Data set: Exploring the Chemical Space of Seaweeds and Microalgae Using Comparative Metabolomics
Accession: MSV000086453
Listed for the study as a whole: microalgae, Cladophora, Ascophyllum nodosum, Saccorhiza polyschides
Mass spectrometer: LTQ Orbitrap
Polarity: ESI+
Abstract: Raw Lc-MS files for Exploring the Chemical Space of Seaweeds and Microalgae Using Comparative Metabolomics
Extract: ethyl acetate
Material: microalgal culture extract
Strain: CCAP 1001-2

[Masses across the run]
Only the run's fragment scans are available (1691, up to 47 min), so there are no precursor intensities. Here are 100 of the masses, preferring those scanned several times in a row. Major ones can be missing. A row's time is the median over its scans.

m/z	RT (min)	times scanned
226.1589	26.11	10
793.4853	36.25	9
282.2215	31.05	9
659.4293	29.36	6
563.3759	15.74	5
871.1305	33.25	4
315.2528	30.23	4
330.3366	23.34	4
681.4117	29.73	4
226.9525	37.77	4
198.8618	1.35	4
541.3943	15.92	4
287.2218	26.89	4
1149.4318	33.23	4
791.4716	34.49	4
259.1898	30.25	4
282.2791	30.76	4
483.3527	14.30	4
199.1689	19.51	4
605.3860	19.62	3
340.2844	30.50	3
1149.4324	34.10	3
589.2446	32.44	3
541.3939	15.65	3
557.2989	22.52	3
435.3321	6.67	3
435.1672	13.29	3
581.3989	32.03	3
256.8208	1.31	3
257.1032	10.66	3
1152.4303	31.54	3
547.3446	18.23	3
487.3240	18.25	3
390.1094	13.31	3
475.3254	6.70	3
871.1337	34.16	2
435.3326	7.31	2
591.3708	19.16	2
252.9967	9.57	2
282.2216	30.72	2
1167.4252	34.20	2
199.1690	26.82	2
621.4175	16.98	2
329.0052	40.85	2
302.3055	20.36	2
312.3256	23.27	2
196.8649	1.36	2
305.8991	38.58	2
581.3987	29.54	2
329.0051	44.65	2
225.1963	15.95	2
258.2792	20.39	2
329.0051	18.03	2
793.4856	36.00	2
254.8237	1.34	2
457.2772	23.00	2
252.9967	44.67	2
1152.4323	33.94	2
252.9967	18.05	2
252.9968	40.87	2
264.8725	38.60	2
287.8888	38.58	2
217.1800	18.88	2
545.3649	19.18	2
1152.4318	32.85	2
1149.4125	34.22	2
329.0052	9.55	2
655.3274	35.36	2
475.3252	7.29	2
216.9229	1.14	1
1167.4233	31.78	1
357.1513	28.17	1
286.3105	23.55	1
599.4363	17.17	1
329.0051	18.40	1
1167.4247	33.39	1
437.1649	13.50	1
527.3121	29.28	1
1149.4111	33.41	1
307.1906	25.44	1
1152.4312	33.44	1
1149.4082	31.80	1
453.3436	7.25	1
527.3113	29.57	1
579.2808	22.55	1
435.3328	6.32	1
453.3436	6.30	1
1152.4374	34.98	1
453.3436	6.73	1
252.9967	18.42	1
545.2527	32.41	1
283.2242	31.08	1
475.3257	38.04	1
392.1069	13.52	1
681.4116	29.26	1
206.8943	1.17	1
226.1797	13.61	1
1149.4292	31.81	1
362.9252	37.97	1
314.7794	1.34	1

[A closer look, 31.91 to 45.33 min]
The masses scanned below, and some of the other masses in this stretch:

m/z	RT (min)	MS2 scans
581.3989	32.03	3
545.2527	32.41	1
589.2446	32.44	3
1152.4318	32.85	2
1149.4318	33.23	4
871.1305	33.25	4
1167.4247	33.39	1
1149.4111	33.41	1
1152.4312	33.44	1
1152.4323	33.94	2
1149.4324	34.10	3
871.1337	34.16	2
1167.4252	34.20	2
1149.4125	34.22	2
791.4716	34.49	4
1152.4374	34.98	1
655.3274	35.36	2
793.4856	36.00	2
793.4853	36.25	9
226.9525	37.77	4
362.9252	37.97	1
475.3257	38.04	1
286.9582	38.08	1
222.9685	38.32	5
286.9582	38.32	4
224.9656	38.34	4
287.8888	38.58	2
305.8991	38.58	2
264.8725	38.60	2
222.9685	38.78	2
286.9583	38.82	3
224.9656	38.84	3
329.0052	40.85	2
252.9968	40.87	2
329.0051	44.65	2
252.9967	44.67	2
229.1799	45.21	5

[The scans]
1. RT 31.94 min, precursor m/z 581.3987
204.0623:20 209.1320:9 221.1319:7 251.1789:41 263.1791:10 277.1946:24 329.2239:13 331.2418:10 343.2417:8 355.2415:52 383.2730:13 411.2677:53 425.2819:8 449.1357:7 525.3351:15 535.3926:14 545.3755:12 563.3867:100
C40H53O3+; most likely C40H52O3 as [M+H]+. No structure assigned. (p = 0.76).
Peaks: 209.1320 C16H17+; 221.1319 C17H17+; 251.1789 C19H23+; 263.1791 C20H23+; 277.1946 C21H25+; 331.2418 C25H31+; 343.2417 C26H31+; 355.2415 C27H31+; 383.2730 C29H35+; 411.2677 C30H35O+; 525.3351 C36H45O3+ (loss of C4H8); 535.3926 C39H51O+ (loss of CH2O2); 563.3867 C40H51O2+ (loss of H2O)

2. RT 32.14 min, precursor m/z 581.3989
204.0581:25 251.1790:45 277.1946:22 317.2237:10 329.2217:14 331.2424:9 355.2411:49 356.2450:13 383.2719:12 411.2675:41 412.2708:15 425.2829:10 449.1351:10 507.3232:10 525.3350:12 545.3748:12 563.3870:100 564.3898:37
C40H53O3+; most likely C40H52O3 as [M+H]+. No structure assigned. (p = 0.73). Likely class: Prenol lipids.
Peaks: 251.1790 C19H23+; 277.1946 C21H25+; 331.2424 C25H31+; 355.2411 C27H31+; 411.2675 C30H35O+; 425.2829 C31H37O+; 525.3350 C36H45O3+ (loss of C4H8); 563.3870 C40H51O2+ (loss of H2O)

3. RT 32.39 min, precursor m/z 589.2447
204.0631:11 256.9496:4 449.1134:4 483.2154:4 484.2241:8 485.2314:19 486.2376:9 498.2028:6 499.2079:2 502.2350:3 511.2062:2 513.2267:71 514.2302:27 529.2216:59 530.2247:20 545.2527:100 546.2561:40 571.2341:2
Tentative composition C35H33N4O5+.

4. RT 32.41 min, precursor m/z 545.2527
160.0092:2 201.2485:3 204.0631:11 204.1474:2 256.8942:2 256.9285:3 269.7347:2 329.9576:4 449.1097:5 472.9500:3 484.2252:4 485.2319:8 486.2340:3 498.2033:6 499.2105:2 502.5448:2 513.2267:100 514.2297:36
Tentative composition C34H33N4O3+.

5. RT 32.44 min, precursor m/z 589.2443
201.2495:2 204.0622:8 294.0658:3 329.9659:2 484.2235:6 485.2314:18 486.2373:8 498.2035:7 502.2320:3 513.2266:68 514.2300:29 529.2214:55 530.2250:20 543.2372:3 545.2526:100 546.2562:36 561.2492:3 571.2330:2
Tentative composition C35H33N4O5+.

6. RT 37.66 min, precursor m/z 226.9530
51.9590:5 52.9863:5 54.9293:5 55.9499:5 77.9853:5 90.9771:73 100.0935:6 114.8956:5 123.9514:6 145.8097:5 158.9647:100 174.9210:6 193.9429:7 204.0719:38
Reads as salt cluster ion. (p = 0.65)

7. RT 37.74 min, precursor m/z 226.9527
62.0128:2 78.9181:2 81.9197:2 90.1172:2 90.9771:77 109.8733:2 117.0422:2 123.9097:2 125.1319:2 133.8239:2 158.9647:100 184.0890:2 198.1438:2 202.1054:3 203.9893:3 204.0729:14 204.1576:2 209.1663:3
Reads as salt cluster ion. (p = 0.65)

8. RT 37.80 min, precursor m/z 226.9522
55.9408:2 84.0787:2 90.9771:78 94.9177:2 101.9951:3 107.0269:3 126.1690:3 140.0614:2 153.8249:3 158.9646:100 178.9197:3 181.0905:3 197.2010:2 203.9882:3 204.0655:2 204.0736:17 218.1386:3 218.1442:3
Reads as salt cluster ion. A better scan would help confirm this. (p = 0.95)

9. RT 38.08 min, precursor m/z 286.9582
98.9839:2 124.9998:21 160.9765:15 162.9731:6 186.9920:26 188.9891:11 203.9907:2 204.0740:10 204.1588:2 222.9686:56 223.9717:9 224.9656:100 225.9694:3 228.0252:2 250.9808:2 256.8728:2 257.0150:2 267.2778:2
Tentative composition C6H13Cl3O4P+. The selected precursor is its M+2 isotope peak.

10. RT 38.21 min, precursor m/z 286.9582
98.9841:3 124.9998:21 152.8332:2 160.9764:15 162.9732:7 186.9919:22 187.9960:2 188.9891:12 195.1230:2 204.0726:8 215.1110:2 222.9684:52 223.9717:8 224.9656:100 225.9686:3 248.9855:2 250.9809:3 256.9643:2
Tentative composition C6H13Cl3O4P+. The selected precursor is its M+2 isotope peak.

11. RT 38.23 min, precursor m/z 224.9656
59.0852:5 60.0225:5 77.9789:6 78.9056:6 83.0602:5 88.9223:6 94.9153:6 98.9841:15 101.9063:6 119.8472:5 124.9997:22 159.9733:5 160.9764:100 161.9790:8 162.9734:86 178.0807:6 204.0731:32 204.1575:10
Reads as inorganic or metal-containing ion. (p = 0.80)

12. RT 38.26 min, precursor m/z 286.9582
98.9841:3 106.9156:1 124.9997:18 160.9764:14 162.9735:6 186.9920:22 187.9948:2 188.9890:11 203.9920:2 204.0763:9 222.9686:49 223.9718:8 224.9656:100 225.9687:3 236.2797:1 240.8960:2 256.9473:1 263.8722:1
The ion is C6H13Cl3O4P+. The selected precursor is its M+2 isotope peak.

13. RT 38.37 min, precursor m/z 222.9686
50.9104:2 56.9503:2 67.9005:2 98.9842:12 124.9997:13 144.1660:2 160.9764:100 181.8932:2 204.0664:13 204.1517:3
Tentative composition C4H10Cl2O4P+. Possibly formed in the source. (p = 0.71)

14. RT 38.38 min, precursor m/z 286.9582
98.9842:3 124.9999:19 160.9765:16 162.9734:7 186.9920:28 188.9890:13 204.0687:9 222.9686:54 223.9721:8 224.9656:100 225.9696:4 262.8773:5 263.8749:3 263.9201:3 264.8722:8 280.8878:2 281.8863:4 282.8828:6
Tentative composition C6H13Cl3O4P+. The selected precursor is its M+2 isotope peak. (p = 0.88)

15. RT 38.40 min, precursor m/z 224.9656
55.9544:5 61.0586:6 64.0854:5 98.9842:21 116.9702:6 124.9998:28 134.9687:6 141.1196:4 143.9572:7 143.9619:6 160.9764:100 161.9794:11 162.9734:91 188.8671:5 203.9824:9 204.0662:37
Reads as inorganic or metal-containing ion. (p = 0.80)

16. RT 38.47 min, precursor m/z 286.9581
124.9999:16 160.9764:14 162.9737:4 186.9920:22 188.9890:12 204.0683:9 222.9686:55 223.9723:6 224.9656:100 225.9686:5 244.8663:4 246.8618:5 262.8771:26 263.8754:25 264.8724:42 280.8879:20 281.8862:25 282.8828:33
Tentative composition C6H13Cl3O4P+. The selected precursor is its M+2 isotope peak.

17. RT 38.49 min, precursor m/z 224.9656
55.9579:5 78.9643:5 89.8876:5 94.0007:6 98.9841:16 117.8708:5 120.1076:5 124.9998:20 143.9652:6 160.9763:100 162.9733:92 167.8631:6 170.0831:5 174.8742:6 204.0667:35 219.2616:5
Reads as inorganic or metal-containing ion. (p = 0.80)

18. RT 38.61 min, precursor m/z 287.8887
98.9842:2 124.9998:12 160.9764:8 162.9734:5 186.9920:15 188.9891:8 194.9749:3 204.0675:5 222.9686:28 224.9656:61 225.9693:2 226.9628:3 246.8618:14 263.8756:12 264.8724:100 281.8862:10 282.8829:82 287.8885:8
Reads as inorganic or metal-containing ion. (p = 0.80)

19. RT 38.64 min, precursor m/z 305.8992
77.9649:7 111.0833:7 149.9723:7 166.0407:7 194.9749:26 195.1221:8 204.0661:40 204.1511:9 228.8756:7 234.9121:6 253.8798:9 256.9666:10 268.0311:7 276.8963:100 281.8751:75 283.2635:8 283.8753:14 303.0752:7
Reads as inorganic or metal-containing ion. (p = 0.65)

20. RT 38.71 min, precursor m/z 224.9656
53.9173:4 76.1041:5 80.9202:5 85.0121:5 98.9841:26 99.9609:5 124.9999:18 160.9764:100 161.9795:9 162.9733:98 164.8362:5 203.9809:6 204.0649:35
Reads as inorganic or metal-containing ion. (p = 0.80)

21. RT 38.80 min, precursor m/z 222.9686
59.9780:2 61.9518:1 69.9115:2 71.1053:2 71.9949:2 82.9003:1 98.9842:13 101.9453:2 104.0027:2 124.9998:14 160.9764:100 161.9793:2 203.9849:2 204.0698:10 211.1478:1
Tentative composition C4H10Cl2O4P+. Possibly formed in the source. (p = 0.71)

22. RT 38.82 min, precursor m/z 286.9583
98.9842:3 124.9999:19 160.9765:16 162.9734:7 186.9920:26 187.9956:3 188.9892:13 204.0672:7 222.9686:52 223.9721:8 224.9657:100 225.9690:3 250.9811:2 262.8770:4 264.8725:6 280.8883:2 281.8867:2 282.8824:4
Tentative composition C6H13Cl3O4P+. The selected precursor is its M+2 isotope peak.

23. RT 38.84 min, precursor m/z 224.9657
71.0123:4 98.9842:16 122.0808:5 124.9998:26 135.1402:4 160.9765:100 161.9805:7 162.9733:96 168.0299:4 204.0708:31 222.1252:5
Reads as inorganic or metal-containing ion. (p = 0.80)

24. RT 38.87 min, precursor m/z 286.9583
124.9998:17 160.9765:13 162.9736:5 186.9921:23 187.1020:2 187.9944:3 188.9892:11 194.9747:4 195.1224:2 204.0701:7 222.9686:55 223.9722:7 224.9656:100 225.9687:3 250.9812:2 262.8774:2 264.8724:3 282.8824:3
Tentative composition C6H13Cl3O4P+. The selected precursor is its M+2 isotope peak.

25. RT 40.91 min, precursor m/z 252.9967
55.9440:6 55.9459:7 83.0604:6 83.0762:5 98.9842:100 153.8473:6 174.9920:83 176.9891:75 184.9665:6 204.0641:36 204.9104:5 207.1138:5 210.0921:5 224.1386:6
Tentative composition C6H14Cl2O4P+. The selected precursor is its M+2 isotope peak. (p = 0.56)

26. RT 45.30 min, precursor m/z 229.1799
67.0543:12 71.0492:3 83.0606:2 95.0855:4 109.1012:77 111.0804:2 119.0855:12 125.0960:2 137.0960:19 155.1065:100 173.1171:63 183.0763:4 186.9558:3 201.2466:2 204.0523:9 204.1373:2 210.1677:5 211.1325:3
C13H25O3+; most likely C13H24O3 as [M+H]+. No structure assigned. (p = 0.72).
Peaks: 67.0543 C5H7+; 95.0855 C7H11+; 109.1012 C8H13+; 119.0855 C9H11+; 155.1065 C9H15O2+ (loss of C4H10O); 173.1171 C9H17O3+ (loss of C4H8)

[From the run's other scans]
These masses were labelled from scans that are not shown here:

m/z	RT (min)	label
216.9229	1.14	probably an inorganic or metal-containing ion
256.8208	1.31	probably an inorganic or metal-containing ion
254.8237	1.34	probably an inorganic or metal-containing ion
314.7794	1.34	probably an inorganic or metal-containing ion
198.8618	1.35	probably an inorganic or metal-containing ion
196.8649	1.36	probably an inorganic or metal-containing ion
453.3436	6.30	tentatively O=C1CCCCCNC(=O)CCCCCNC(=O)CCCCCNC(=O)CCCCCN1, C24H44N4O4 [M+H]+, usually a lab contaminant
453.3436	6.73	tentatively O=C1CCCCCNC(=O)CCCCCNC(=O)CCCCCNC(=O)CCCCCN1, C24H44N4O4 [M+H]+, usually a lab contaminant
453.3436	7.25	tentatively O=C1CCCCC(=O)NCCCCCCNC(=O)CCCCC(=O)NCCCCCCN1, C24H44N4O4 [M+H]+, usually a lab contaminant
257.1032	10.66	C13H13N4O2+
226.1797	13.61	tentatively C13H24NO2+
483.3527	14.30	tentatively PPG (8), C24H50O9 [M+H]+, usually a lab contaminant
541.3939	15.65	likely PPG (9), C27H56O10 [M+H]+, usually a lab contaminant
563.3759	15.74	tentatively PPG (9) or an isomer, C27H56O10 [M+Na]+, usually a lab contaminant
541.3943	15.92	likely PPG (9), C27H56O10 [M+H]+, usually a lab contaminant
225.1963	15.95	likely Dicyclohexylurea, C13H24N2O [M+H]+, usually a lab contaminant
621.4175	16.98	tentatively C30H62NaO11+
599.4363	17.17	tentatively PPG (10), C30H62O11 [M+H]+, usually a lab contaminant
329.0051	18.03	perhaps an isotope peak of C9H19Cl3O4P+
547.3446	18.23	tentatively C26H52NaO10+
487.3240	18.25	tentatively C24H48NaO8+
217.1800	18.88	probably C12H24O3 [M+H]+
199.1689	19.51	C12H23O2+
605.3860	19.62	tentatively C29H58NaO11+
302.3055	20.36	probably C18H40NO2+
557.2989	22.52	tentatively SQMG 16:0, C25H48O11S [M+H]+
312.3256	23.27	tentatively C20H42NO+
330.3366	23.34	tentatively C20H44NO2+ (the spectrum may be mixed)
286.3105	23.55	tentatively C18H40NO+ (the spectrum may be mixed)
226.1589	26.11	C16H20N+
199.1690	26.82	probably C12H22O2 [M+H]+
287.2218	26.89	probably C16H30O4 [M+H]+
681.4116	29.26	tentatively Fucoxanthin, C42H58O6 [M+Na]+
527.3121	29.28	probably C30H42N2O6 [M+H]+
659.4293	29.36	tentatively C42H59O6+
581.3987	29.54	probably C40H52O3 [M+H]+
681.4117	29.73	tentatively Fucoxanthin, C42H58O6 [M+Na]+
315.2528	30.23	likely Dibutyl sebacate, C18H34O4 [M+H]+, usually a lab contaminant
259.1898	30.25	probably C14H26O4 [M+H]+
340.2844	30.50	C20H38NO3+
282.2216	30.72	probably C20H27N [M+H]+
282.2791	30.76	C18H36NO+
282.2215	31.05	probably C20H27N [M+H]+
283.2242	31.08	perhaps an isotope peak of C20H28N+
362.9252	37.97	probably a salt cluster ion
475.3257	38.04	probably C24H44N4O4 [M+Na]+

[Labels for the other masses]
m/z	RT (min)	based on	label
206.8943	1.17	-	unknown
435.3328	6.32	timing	probably [M+H-H2O]+ of the molecule that gives 453.3436 (tentatively O=C1CCCCCNC(=O)CCCCCNC(=O)CCCCCNC(=O)CCCCCN1), usually a lab contaminant
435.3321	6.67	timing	probably [M+H-H2O]+ of the molecule that gives 453.3436 (tentatively O=C1CCCCCNC(=O)CCCCCNC(=O)CCCCCNC(=O)CCCCCN1), usually a lab contaminant
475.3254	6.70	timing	probably [M+Na]+ of the molecule that gives 453.3436 (tentatively O=C1CCCCCNC(=O)CCCCCNC(=O)CCCCCNC(=O)CCCCCN1), usually a lab contaminant
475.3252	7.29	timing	probably [M+Na]+ of the molecule that gives 453.3436 (tentatively O=C1CCCCC(=O)NCCCCCCNC(=O)CCCCC(=O)NCCCCCCN1), usually a lab contaminant
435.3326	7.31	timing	probably [M+H-H2O]+ of the molecule that gives 453.3436 (tentatively O=C1CCCCC(=O)NCCCCCCNC(=O)CCCCC(=O)NCCCCCCN1), usually a lab contaminant
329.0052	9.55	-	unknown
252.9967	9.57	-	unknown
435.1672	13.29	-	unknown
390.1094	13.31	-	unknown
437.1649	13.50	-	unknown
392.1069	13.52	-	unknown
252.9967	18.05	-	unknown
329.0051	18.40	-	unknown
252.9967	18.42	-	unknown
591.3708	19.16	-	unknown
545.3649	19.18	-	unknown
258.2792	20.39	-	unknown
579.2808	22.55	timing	probably [M+Na]+ of the molecule that gives 557.2989 (tentatively SQMG 16:0)
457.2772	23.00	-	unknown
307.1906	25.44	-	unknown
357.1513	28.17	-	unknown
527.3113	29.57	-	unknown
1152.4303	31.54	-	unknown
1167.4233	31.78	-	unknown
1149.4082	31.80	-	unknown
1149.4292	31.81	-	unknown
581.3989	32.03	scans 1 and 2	probably C40H52O3 [M+H]+
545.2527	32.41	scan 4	tentatively C34H33N4O3+
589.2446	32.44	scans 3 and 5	tentatively C35H33N4O5+
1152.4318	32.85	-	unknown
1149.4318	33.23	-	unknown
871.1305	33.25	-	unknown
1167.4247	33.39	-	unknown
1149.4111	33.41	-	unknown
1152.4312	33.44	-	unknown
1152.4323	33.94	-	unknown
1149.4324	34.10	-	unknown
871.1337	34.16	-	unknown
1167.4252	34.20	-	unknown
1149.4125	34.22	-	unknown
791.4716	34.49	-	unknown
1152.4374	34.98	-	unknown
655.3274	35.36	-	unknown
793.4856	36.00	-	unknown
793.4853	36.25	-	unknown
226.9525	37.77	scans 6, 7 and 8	probably a salt cluster ion
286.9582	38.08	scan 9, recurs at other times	perhaps an isotope peak of C6H13Cl3O4P+ (perhaps background, or a peak's tail)
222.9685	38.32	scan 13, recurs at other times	tentatively C4H10Cl2O4P+ (perhaps background, or a peak's tail)
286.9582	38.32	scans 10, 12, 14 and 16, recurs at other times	perhaps an isotope peak of C6H13Cl3O4P+ (perhaps background, or a peak's tail)
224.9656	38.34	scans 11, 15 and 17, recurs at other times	probably an inorganic or metal-containing ion (perhaps background, or a peak's tail)
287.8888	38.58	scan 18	probably an inorganic or metal-containing ion
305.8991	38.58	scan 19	probably an inorganic or metal-containing ion
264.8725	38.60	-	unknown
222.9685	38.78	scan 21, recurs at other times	tentatively C4H10Cl2O4P+ (perhaps background, or a peak's tail)
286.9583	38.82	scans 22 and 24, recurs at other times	perhaps an isotope peak of C6H13Cl3O4P+ (perhaps background, or a peak's tail)
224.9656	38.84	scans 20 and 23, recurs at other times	probably an inorganic or metal-containing ion (perhaps background, or a peak's tail)
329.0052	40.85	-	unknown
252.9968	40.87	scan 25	perhaps an isotope peak of C6H14Cl2O4P+
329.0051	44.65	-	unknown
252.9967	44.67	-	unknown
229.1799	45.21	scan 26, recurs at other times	probably C13H24O3 [M+H]+ (perhaps background, or a peak's tail)

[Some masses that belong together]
- At 6.30 min, 2 masses probably come from one molecule, tentatively O=C1CCCCCNC(=O)CCCCCNC(=O)CCCCCNC(=O)CCCCCN1 (C24H44N4O4), usually a lab contaminant: 453.3436 [M+H]+ and 435.3328 [M+H-H2O]+.
- At 6.73 min, 3 masses probably come from one molecule, tentatively O=C1CCCCCNC(=O)CCCCCNC(=O)CCCCCNC(=O)CCCCCN1 (C24H44N4O4), usually a lab contaminant: 453.3436 [M+H]+, 475.3254 [M+Na]+ and 435.3321 [M+H-H2O]+.
- At 7.25 min, 3 masses probably come from one molecule, tentatively O=C1CCCCC(=O)NCCCCCCNC(=O)CCCCC(=O)NCCCCCCN1 (C24H44N4O4), usually a lab contaminant: 453.3436 [M+H]+, 475.3252 [M+Na]+ and 435.3326 [M+H-H2O]+.
- At 22.52 min, 2 masses probably come from one molecule, tentatively SQMG 16:0 (C25H48O11S): 557.2989 [M+H]+ and 579.2808 [M+Na]+.